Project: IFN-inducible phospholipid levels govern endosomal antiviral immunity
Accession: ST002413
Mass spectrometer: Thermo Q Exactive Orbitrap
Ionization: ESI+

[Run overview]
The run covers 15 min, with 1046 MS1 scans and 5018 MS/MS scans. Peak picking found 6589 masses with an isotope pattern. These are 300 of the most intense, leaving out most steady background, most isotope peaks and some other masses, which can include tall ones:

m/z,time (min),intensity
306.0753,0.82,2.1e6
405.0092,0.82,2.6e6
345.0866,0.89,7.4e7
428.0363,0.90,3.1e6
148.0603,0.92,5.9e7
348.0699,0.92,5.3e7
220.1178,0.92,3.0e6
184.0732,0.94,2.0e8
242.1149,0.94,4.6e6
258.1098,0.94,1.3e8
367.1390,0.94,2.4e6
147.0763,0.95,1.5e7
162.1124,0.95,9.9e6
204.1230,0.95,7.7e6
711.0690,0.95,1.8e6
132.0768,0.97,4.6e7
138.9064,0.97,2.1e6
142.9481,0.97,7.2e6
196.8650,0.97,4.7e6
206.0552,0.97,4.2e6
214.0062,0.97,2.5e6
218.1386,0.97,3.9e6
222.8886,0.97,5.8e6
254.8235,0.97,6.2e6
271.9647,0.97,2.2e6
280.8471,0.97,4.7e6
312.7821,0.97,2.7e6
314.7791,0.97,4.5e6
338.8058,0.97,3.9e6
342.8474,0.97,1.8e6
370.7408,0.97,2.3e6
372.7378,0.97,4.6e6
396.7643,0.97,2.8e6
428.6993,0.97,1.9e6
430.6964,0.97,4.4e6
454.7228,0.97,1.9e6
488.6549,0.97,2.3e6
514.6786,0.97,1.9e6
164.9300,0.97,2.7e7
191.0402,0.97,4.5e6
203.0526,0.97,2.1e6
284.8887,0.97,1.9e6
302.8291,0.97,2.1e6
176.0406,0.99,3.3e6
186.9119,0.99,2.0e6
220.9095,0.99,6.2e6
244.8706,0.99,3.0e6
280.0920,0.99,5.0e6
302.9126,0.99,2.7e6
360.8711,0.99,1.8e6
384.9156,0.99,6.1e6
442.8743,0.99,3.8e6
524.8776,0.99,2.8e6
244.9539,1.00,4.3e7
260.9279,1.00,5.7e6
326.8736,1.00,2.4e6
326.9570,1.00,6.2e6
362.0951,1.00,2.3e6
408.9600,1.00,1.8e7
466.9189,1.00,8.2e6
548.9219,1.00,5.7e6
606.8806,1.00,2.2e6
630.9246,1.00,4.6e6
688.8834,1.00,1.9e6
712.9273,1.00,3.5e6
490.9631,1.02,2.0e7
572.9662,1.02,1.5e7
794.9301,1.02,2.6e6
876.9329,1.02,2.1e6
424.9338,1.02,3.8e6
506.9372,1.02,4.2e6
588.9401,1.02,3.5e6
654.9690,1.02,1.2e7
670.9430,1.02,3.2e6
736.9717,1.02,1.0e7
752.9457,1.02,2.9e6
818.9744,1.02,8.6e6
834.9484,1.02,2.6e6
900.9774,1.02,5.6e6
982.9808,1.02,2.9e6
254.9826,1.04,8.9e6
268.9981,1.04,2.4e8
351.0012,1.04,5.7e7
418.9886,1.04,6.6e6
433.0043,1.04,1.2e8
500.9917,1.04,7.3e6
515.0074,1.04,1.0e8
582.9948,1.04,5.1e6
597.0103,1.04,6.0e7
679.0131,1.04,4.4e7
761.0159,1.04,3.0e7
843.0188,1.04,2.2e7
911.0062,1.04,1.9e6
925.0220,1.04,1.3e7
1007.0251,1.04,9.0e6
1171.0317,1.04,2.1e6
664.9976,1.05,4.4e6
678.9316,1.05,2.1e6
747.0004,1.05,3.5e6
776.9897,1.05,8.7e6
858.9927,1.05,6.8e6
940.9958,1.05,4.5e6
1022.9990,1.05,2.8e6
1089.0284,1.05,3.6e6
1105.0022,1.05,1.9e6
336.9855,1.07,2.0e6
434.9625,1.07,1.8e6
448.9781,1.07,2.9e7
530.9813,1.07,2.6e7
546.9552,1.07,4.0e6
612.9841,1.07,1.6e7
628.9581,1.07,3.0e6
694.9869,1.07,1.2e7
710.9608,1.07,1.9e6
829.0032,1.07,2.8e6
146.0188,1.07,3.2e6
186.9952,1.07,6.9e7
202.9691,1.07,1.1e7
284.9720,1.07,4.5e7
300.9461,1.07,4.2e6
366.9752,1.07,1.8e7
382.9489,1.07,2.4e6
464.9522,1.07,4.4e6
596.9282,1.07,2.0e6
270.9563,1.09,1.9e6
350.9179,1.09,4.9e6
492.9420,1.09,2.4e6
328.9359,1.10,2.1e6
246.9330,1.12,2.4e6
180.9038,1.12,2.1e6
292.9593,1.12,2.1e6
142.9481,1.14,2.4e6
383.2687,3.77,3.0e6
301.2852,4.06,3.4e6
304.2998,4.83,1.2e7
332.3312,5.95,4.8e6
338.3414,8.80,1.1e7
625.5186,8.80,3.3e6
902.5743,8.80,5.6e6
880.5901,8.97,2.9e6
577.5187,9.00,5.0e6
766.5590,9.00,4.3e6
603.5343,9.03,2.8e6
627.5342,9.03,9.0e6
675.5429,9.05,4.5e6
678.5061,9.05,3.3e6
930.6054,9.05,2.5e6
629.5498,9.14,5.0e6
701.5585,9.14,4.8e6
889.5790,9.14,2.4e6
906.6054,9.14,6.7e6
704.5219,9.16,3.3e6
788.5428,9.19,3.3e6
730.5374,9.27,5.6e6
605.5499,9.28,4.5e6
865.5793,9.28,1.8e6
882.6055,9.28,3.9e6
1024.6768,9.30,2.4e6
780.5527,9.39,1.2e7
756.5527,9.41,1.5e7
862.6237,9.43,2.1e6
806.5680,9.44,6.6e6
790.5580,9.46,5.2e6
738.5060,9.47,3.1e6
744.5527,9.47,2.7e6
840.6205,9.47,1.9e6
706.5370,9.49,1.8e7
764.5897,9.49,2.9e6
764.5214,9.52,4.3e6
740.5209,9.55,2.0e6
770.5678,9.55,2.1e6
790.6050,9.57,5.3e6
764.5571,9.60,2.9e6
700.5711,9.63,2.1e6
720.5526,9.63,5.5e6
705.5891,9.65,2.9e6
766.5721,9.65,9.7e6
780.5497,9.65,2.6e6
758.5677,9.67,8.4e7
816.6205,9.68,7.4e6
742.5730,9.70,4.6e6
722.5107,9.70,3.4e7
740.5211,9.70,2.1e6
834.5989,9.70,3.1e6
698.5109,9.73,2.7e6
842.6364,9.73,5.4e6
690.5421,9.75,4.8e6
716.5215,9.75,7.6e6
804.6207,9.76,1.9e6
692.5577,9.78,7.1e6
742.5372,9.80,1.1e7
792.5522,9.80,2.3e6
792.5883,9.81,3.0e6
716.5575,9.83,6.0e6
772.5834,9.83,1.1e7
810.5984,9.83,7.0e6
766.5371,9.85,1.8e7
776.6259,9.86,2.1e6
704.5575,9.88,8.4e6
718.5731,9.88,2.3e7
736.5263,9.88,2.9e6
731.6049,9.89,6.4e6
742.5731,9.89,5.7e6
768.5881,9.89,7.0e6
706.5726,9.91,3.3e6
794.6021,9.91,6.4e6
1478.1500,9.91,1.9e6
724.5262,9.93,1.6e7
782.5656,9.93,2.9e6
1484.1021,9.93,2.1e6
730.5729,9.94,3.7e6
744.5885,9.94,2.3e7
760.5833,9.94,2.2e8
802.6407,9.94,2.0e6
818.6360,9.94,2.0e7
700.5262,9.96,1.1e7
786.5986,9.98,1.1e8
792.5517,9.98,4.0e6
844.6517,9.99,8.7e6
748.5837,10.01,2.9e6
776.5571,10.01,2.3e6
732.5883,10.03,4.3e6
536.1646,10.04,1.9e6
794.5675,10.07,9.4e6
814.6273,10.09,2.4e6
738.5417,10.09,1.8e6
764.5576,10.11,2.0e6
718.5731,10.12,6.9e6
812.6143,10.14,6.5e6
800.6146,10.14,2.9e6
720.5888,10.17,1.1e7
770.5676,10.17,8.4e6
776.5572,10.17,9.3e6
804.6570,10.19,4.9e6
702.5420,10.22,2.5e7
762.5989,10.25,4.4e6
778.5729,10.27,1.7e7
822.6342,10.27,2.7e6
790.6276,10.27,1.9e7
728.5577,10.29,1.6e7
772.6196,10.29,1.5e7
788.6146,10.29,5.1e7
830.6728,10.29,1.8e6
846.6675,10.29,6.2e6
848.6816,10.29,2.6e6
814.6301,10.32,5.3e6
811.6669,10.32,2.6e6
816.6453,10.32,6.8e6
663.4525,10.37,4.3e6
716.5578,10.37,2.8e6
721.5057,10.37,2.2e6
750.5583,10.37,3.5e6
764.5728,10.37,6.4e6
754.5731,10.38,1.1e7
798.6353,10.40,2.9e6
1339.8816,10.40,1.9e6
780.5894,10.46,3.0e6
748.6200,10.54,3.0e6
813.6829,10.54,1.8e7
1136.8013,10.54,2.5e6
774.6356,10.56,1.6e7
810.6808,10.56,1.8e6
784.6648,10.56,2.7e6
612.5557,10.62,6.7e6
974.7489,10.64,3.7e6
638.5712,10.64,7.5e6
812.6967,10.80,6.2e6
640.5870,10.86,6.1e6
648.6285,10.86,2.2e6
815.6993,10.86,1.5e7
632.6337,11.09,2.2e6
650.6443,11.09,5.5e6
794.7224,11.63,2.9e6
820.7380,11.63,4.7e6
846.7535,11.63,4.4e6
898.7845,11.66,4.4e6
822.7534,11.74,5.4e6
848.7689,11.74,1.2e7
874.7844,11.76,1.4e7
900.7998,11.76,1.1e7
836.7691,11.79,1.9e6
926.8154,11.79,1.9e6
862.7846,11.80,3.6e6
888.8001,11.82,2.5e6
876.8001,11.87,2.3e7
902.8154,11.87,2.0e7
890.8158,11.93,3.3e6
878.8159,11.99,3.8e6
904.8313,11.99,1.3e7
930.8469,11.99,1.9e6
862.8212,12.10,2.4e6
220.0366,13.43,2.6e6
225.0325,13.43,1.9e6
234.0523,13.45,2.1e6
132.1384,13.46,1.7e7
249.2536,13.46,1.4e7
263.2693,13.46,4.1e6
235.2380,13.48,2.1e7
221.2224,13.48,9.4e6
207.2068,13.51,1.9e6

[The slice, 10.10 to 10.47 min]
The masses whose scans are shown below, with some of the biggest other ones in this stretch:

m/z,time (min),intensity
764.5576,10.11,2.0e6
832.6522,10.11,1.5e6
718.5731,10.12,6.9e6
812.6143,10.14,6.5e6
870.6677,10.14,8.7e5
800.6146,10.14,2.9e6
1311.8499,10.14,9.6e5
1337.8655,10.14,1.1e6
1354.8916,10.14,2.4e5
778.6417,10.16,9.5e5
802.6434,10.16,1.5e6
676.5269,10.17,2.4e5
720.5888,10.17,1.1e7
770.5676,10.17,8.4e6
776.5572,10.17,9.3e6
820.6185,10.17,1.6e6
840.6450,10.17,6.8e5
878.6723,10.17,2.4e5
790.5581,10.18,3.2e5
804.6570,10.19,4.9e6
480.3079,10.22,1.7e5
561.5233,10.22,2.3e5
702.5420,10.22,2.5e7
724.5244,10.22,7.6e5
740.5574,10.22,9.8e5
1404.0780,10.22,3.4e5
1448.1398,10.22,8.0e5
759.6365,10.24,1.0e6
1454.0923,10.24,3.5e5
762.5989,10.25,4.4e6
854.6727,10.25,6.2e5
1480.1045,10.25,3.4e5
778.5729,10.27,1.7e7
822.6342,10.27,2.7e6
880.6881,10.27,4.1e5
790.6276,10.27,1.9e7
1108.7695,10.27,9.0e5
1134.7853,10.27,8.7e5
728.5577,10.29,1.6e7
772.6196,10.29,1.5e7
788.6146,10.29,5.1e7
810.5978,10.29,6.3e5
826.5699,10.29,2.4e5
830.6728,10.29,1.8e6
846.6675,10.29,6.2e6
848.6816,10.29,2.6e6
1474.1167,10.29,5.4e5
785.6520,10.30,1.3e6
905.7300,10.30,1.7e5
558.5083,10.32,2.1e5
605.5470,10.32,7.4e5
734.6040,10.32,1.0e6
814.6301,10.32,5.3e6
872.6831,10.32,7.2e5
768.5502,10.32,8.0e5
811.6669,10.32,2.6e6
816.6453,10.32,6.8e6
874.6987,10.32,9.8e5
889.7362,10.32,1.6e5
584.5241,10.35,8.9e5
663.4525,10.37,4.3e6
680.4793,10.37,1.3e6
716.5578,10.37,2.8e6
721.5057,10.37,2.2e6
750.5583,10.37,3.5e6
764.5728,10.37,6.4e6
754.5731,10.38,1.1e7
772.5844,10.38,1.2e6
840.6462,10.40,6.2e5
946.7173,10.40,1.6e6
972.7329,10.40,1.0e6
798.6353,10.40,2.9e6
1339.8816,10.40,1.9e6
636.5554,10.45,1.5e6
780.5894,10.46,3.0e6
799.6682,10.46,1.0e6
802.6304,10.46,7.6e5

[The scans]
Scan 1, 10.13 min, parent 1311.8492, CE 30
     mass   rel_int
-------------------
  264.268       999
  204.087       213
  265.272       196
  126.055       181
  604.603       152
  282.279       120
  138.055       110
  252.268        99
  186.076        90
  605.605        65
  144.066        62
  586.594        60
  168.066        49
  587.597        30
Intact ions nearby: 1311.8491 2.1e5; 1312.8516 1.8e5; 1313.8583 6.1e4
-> Fragment formulas: 264.268 C18H34N+, 204.087 C8H14NO5+, 126.055 C6H8NO2+. Tentatively GA1 d18:1/22:0, CCCCCCCCCCCCCC=CC(O)C(COC1OC(CO)C(OC2OC(CO)C(OC3OC(CO)C(O)C(OC4OC(CO)C(O)C(O)C4O)C3NC(C)=O)C(O)C2O)C(O)C1O)NC(=O)CCCCCCCCCCCCCCCCCCCCC or a related isomer (C66H122N2O23, [M+H]+). Likely class: Sphingolipids.

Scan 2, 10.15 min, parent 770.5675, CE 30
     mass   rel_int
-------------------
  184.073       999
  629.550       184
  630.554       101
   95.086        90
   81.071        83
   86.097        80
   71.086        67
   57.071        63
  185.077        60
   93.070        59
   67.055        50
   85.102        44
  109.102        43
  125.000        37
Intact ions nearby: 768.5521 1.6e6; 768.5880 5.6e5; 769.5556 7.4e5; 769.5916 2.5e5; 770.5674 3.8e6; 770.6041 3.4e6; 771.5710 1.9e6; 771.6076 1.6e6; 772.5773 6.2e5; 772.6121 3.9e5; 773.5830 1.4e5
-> Composition C43H81NO8P+; not identified further.

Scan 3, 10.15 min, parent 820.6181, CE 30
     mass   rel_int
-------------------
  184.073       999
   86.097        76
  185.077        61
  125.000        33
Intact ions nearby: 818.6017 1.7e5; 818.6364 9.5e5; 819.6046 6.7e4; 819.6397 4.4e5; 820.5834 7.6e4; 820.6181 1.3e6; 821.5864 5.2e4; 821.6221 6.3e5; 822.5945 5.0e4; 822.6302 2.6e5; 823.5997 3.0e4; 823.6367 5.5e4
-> Assigned ions: 184.073 C5H15NO4P+, 86.097 C5H12N+. ether phosphatidylcholine; PC O-40:6; C48H86NO7P; [M+H]+.

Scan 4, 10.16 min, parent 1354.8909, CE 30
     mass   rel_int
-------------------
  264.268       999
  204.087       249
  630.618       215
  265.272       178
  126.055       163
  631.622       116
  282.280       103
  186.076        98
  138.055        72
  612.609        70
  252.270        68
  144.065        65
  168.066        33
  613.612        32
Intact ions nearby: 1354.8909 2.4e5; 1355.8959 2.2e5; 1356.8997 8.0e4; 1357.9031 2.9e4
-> Tentatively GA1 d18:1/24:1, CCCCCCCCC=CCCCCCCCCCCCCCC(=O)NC(COC1OC(CO)C(OC2OC(CO)C(OC3OC(CO)C(O)C(OC4OC(CO)C(O)C(O)C4O)C3NC(C)=O)C(O)C2O)C(O)C1O)C(O)C=CCCCCCCCCCCCCC or a related isomer (C68H124N2O23, [M+NH4]+). Likely class: Sphingolipids.

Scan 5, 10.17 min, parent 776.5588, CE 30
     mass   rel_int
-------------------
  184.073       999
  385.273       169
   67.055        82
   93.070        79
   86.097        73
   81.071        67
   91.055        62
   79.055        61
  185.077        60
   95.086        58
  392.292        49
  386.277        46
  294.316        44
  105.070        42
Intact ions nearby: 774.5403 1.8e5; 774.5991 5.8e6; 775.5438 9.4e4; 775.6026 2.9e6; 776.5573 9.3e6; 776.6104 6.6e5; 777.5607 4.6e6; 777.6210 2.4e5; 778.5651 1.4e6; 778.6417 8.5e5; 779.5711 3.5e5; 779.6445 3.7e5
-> Tentative composition C45H79NO7P+. Likely class: Glycerophospholipids.

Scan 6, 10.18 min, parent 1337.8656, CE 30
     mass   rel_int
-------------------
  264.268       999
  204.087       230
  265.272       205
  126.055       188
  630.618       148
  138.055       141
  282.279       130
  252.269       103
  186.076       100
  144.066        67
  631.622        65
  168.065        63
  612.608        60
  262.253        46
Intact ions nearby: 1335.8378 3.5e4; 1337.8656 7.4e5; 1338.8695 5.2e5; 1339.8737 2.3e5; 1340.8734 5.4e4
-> Appears at about the same time as scan 4, and together they fit one molecule, C68H124N2O23, as [M+NH4]+ there and [M+H]+ here. So this ion is probably C68H125N2O23+.
Chance of each structure for C68H124N2O23 [M+H]+:
  Gb4Cer d18:1/24:1, CCCCCCCCC=CCCCCCCCCCCCCCC(=O)NC(COC1OC(CO)C(OC2OC(CO)C(OC3OC(CO)C(O)C(OC4OC(CO)C(O)C(O)C4NC(C)=O)C3O)C(O)C2O)C(O)C1O)C(O)C=CCCCCCCCCCCCCC (11%)
  GA1 d18:1/24:1, CCCCCCCCC=CCCCCCCCCCCCCCC(=O)NC(COC1OC(CO)C(OC2OC(CO)C(OC3OC(CO)C(O)C(OC4OC(CO)C(O)C(O)C4O)C3NC(C)=O)C(O)C2O)C(O)C1O)C(O)C=CCCCCCCCCCCCCC (3%)
  other (86%)

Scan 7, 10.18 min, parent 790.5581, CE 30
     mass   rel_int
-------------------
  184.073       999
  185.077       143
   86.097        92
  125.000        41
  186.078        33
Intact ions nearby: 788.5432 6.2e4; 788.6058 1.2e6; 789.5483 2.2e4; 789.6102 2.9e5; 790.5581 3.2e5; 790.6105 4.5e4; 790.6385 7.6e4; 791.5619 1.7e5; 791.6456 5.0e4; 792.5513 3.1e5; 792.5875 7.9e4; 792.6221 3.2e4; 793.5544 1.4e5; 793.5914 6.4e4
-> Fragments: 184.073 C5H15NO4P+, 86.097 C5H12N+. Ion C42H81NO10P+, likely [M+H]+ of C42H80NO10P; structure open.

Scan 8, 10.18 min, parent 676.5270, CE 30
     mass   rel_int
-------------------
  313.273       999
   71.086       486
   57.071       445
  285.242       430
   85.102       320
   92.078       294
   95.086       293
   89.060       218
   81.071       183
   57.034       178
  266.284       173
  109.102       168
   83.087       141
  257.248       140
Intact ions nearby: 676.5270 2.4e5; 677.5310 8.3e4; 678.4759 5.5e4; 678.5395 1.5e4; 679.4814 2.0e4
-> Assigned product ions: 95.086 C7H11+, 85.102 C6H13+, 71.086 C5H11+, 57.071 C4H9+. Composition C37H75NO7P+; not identified further. Likely class: Glycerophospholipids.

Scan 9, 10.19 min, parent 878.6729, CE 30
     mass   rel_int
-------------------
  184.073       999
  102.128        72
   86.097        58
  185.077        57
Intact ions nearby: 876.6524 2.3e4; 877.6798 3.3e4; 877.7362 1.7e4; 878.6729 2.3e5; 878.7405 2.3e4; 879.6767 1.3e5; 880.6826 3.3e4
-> Small ions: 102.128 C6H16N+, 86.097 C5H12N+.

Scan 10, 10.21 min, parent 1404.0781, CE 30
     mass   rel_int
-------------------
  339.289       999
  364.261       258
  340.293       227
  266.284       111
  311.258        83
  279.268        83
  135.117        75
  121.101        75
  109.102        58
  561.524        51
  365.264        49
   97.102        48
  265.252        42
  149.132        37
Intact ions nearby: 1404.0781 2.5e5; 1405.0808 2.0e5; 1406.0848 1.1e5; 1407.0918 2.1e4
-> Probably PE O-34:2, C39H76NO7P, as [2M+H]+. This ion alone may not settle the call.

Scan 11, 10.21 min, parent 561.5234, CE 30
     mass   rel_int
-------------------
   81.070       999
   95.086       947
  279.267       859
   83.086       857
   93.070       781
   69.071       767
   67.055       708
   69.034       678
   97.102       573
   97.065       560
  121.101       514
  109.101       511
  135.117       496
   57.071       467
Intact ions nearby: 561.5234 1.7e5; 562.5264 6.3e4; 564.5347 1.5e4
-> Tentative composition C37H69O3+.

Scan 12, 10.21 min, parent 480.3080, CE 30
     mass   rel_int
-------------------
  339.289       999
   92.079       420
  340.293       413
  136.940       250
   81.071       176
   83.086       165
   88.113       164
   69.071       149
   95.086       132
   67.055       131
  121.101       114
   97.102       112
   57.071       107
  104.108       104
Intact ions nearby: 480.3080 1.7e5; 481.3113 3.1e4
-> Fragment formulas: 88.113 C5H14N+, 83.086 C6H11+, 81.071 C6H9+. [M+H]+ of LPE 18:1, C23H46NO7P (rule-based lipid annotation).

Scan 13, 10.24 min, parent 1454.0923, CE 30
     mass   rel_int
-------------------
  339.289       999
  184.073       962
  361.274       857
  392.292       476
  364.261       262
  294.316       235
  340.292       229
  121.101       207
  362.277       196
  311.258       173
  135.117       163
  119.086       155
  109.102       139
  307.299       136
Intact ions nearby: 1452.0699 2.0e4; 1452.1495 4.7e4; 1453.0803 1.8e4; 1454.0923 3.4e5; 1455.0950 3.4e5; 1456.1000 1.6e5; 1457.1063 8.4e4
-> Tentative composition C80H156N2NaO14P2+.

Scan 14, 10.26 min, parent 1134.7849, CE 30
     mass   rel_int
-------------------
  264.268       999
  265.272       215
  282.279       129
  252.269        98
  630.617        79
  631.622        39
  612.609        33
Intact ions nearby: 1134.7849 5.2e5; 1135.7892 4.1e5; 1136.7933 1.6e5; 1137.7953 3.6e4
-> Ion C60H112NO18+, likely [M+H]+ of C60H111NO18; structure open.

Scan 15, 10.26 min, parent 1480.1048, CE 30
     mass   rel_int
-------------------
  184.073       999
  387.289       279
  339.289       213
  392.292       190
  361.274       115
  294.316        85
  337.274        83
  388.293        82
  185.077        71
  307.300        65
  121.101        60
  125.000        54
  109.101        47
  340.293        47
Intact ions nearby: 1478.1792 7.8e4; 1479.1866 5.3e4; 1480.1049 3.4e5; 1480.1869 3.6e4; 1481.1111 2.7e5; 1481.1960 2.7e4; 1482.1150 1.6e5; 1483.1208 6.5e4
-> Tentative composition C84H157N2O14P2+.

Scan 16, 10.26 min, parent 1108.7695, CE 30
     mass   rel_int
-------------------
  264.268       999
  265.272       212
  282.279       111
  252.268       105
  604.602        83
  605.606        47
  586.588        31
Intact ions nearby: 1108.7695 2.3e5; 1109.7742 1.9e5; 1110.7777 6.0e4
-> Tentative composition C58H110NO18+. This spectrum alone may not be enough to confirm it.

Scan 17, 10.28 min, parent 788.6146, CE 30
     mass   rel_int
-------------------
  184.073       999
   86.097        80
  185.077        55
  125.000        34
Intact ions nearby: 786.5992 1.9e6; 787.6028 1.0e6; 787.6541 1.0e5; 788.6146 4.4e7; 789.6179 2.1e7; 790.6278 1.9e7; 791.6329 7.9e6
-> Fragment formulas: 184.073 C5H15NO4P+, 86.097 C5H12N+. Lipid: PC 36:1 (C44H86NO8P, [M+H]+).

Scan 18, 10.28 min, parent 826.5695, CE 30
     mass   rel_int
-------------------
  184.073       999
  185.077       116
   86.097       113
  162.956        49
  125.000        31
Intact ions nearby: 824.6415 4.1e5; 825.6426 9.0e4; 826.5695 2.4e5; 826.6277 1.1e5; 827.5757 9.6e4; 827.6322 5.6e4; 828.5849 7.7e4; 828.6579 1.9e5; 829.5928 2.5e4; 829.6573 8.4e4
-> Appears at about the same time as scan 17, and together they fit one molecule, C44H86NO8P, as [M+H]+ there and [M+K]+ here. Going by this scan only: Tentative composition C47H82NNaO7P+. Likely class: Glycerophospholipids. This ion alone may not settle the call.

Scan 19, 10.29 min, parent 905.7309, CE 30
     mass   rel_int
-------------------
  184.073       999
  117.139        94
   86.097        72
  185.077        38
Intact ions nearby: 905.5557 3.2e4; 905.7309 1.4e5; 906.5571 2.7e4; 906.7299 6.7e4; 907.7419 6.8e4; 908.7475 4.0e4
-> Small ions: 117.139 C6H17N2+, 86.097 C5H12N+.

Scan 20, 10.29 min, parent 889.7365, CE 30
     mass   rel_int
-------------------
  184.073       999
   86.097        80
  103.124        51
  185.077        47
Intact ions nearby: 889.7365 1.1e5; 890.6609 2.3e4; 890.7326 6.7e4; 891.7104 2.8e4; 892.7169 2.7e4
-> Small ions: 103.124 C5H15N2+, 86.097 C5H12N+.

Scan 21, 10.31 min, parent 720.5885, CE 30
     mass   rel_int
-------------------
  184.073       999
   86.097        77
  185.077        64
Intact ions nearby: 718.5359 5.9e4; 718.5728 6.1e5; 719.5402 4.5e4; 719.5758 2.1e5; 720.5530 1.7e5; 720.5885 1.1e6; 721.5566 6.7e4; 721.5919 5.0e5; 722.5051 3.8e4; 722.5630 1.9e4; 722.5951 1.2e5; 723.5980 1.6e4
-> ether phosphatidylcholine; PC O-32:0; C40H82NO7P; [M+H]+.

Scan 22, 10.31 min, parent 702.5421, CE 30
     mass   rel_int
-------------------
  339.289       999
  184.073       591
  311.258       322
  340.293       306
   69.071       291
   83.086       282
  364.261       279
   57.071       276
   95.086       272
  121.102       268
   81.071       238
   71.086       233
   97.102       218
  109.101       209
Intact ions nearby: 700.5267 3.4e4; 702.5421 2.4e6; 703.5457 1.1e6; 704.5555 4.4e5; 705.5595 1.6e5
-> Comes out with scan 10, and together they fit one molecule, C39H76NO7P, as [2M+H]+ there and [M+H]+ here. So this ion is probably C39H77NO7P+.

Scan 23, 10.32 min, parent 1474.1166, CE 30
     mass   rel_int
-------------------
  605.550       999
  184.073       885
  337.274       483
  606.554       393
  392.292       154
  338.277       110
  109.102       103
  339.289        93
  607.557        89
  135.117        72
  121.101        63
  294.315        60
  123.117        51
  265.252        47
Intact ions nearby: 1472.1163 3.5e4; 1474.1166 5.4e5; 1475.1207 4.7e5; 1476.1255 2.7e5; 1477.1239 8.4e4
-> Small ions: 135.117 C10H15+, 123.117 C9H15+, 121.101 C9H13+, 109.102 C8H13+.

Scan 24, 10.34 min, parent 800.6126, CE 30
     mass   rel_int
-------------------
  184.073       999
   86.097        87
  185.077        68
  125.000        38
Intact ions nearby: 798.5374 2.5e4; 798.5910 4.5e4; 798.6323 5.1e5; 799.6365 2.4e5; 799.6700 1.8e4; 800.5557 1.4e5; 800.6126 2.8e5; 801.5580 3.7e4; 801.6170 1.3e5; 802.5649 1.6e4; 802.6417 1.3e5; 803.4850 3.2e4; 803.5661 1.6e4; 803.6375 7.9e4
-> Assigned ions: 184.073 C5H15NO4P+, 86.097 C5H12N+. Composition C45H87NO8P+; not identified further. Likely class: Glycerophospholipids.

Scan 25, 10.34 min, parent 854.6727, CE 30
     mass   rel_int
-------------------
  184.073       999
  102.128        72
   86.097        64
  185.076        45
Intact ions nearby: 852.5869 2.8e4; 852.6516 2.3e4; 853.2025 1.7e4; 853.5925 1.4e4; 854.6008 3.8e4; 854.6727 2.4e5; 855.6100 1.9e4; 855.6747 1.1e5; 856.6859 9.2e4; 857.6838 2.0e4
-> Small ions: 102.128 C6H16N+, 86.097 C5H12N+.

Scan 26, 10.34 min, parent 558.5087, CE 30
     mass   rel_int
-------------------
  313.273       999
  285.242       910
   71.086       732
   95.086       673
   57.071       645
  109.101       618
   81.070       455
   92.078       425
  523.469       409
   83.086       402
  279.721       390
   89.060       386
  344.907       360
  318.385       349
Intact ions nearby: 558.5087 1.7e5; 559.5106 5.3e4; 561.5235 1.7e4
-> Composition C33H68NO5+; not identified further. This scan alone may not settle the call.

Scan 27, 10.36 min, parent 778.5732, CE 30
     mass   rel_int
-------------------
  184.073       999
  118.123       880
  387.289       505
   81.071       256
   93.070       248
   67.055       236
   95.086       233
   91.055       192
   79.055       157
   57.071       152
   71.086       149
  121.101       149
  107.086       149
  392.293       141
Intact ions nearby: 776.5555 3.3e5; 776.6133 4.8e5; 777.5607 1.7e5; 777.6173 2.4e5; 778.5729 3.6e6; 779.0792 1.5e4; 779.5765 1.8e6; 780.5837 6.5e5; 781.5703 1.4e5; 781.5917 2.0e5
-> Peaks explained: 387.289 C25H39O3+, 184.073 C5H15NO4P+, 118.123 C6H16NO+. Tentative composition C45H81NO7P+.

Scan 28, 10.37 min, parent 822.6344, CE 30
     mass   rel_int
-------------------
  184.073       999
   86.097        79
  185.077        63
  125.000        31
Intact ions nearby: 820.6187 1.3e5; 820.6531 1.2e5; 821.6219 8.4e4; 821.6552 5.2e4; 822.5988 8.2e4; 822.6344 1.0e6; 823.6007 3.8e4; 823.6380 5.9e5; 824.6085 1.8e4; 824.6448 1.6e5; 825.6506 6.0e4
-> Assigned product ions: 184.073 C5H15NO4P+, 86.097 C5H12N+. Level 3: PC O-40:5 | C48H88NO7P | [M+H]+.

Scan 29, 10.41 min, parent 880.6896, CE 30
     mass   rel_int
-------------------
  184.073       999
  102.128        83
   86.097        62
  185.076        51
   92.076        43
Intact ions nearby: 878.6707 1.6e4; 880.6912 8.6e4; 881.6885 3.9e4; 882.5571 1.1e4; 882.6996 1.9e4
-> Small ions: 102.128 C6H16N+, 86.097 C5H12N+.

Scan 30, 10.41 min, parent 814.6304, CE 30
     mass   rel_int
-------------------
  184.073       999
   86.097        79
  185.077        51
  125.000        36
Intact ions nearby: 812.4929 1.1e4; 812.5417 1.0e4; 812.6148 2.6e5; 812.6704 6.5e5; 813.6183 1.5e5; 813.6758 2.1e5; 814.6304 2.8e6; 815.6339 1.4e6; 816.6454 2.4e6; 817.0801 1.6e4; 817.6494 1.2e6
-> [M+H]+ of PC 38:2, C46H88NO8P (rule-based lipid annotation).

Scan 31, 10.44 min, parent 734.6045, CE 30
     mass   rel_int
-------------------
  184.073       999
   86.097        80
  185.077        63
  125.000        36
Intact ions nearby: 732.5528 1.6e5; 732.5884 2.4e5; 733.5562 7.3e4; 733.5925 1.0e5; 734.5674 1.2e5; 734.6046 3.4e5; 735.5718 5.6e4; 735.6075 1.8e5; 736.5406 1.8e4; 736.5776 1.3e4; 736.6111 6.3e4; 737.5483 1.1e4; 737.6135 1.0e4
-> Assigned product ions: 184.073 C5H15NO4P+, 86.097 C5H12N+. ether phosphatidylcholine; PC O-33:0; C41H84NO7P; [M+H]+.

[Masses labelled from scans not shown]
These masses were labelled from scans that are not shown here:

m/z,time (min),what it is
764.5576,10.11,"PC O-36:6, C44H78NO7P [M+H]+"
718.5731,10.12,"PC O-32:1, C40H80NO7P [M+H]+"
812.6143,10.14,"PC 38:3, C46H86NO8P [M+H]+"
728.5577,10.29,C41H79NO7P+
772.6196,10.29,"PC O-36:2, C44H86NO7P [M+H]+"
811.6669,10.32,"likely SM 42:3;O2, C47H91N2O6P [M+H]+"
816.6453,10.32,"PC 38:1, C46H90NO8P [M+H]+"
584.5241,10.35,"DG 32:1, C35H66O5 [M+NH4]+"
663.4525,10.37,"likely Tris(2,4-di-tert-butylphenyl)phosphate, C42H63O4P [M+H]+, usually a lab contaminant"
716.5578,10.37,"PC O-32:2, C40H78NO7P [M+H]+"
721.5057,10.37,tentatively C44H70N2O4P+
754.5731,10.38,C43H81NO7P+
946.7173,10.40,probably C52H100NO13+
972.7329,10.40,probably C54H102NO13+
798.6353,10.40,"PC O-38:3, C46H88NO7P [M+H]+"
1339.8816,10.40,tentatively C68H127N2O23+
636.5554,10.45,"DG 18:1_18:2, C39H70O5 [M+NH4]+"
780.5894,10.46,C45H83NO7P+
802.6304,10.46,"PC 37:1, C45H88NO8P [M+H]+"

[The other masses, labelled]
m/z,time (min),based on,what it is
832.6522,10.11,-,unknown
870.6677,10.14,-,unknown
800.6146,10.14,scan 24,C45H87NO8P+
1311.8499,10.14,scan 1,"tentatively GA1 d18:1/22:0 or an isomer, C66H122N2O23 [M+H]+"
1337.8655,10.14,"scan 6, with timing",probably [M+H]+ of the molecule that gives 1354.8916 (tentatively GA1 d18:1/24:1 or an isomer)
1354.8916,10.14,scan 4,"tentatively GA1 d18:1/24:1 or an isomer, C68H124N2O23 [M+NH4]+"
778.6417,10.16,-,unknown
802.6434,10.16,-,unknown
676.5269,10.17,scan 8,C37H75NO7P+
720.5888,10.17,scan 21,"PC O-32:0, C40H82NO7P [M+H]+"
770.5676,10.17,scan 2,C43H81NO8P+
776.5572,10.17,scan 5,tentatively C45H79NO7P+
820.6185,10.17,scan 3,"PC O-40:6, C48H86NO7P [M+H]+"
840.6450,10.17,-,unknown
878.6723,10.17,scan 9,unknown
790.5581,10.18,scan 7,probably C42H80NO10P [M+H]+
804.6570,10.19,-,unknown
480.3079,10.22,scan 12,"LPE 18:1, C23H46NO7P [M+H]+"
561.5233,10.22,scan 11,tentatively C37H69O3+
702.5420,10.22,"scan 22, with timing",probably [M+H]+ of the molecule that gives 1404.0780 (likely PE O-34:2)
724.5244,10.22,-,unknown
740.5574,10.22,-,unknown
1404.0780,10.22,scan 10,"likely PE O-34:2, C39H76NO7P [2M+H]+"
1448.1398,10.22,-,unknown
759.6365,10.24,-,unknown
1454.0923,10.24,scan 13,tentatively C80H156N2NaO14P2+
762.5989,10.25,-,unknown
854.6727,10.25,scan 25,unknown
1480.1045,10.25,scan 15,tentatively C84H157N2O14P2+
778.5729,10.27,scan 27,tentatively C45H81NO7P+
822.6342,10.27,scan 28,"PC O-40:5, C48H88NO7P [M+H]+"
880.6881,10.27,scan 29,unknown
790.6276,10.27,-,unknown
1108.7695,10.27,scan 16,tentatively C58H110NO18+
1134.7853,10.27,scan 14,probably C60H111NO18 [M+H]+
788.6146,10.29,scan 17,"PC 36:1, C44H86NO8P [M+H]+"
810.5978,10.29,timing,probably [M+Na]+ of the molecule that gives 788.6146 (PC 36:1)
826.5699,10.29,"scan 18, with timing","tentatively C47H82NNaO7P+, though it may just be [M+K]+ of the molecule that gives 788.6146 (PC 36:1)"
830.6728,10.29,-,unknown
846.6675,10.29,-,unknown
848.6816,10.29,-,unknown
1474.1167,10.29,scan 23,unknown
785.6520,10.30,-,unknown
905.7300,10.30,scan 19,unknown
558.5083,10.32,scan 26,probably C33H68NO5+
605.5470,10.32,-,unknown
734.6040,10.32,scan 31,"PC O-33:0, C41H84NO7P [M+H]+"
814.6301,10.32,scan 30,"PC 38:2, C46H88NO8P [M+H]+"
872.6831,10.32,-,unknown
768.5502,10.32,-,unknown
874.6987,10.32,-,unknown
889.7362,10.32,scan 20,unknown
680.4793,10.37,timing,"probably [M+NH4]+ of the molecule that gives 663.4525 (likely Tris(2,4-di-tert-butylphenyl)phosphate), usually a lab contaminant"
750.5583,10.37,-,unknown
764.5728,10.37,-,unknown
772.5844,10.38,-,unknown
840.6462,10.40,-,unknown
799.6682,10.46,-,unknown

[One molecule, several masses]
- At 10.14 min, 2 masses probably come from one molecule, tentatively GA1 d18:1/24:1 or an isomer (C68H124N2O23): 1354.8916 [M+NH4]+ and 1337.8655 [M+H]+.
- At 10.22 min, 2 masses probably come from one molecule, likely PE O-34:2 (C39H76NO7P): 1404.0780 [2M+H]+ and 702.5420 [M+H]+.
- At 10.29 min, 2 masses probably come from one molecule, PC 36:1 (C44H86NO8P): 788.6146 [M+H]+ and 810.5978 [M+Na]+.
- At 10.37 min, 2 masses probably come from one molecule, likely Tris(2,4-di-tert-butylphenyl)phosphate (C42H63O4P), usually a lab contaminant: 663.4525 [M+H]+ and 680.4793 [M+NH4]+.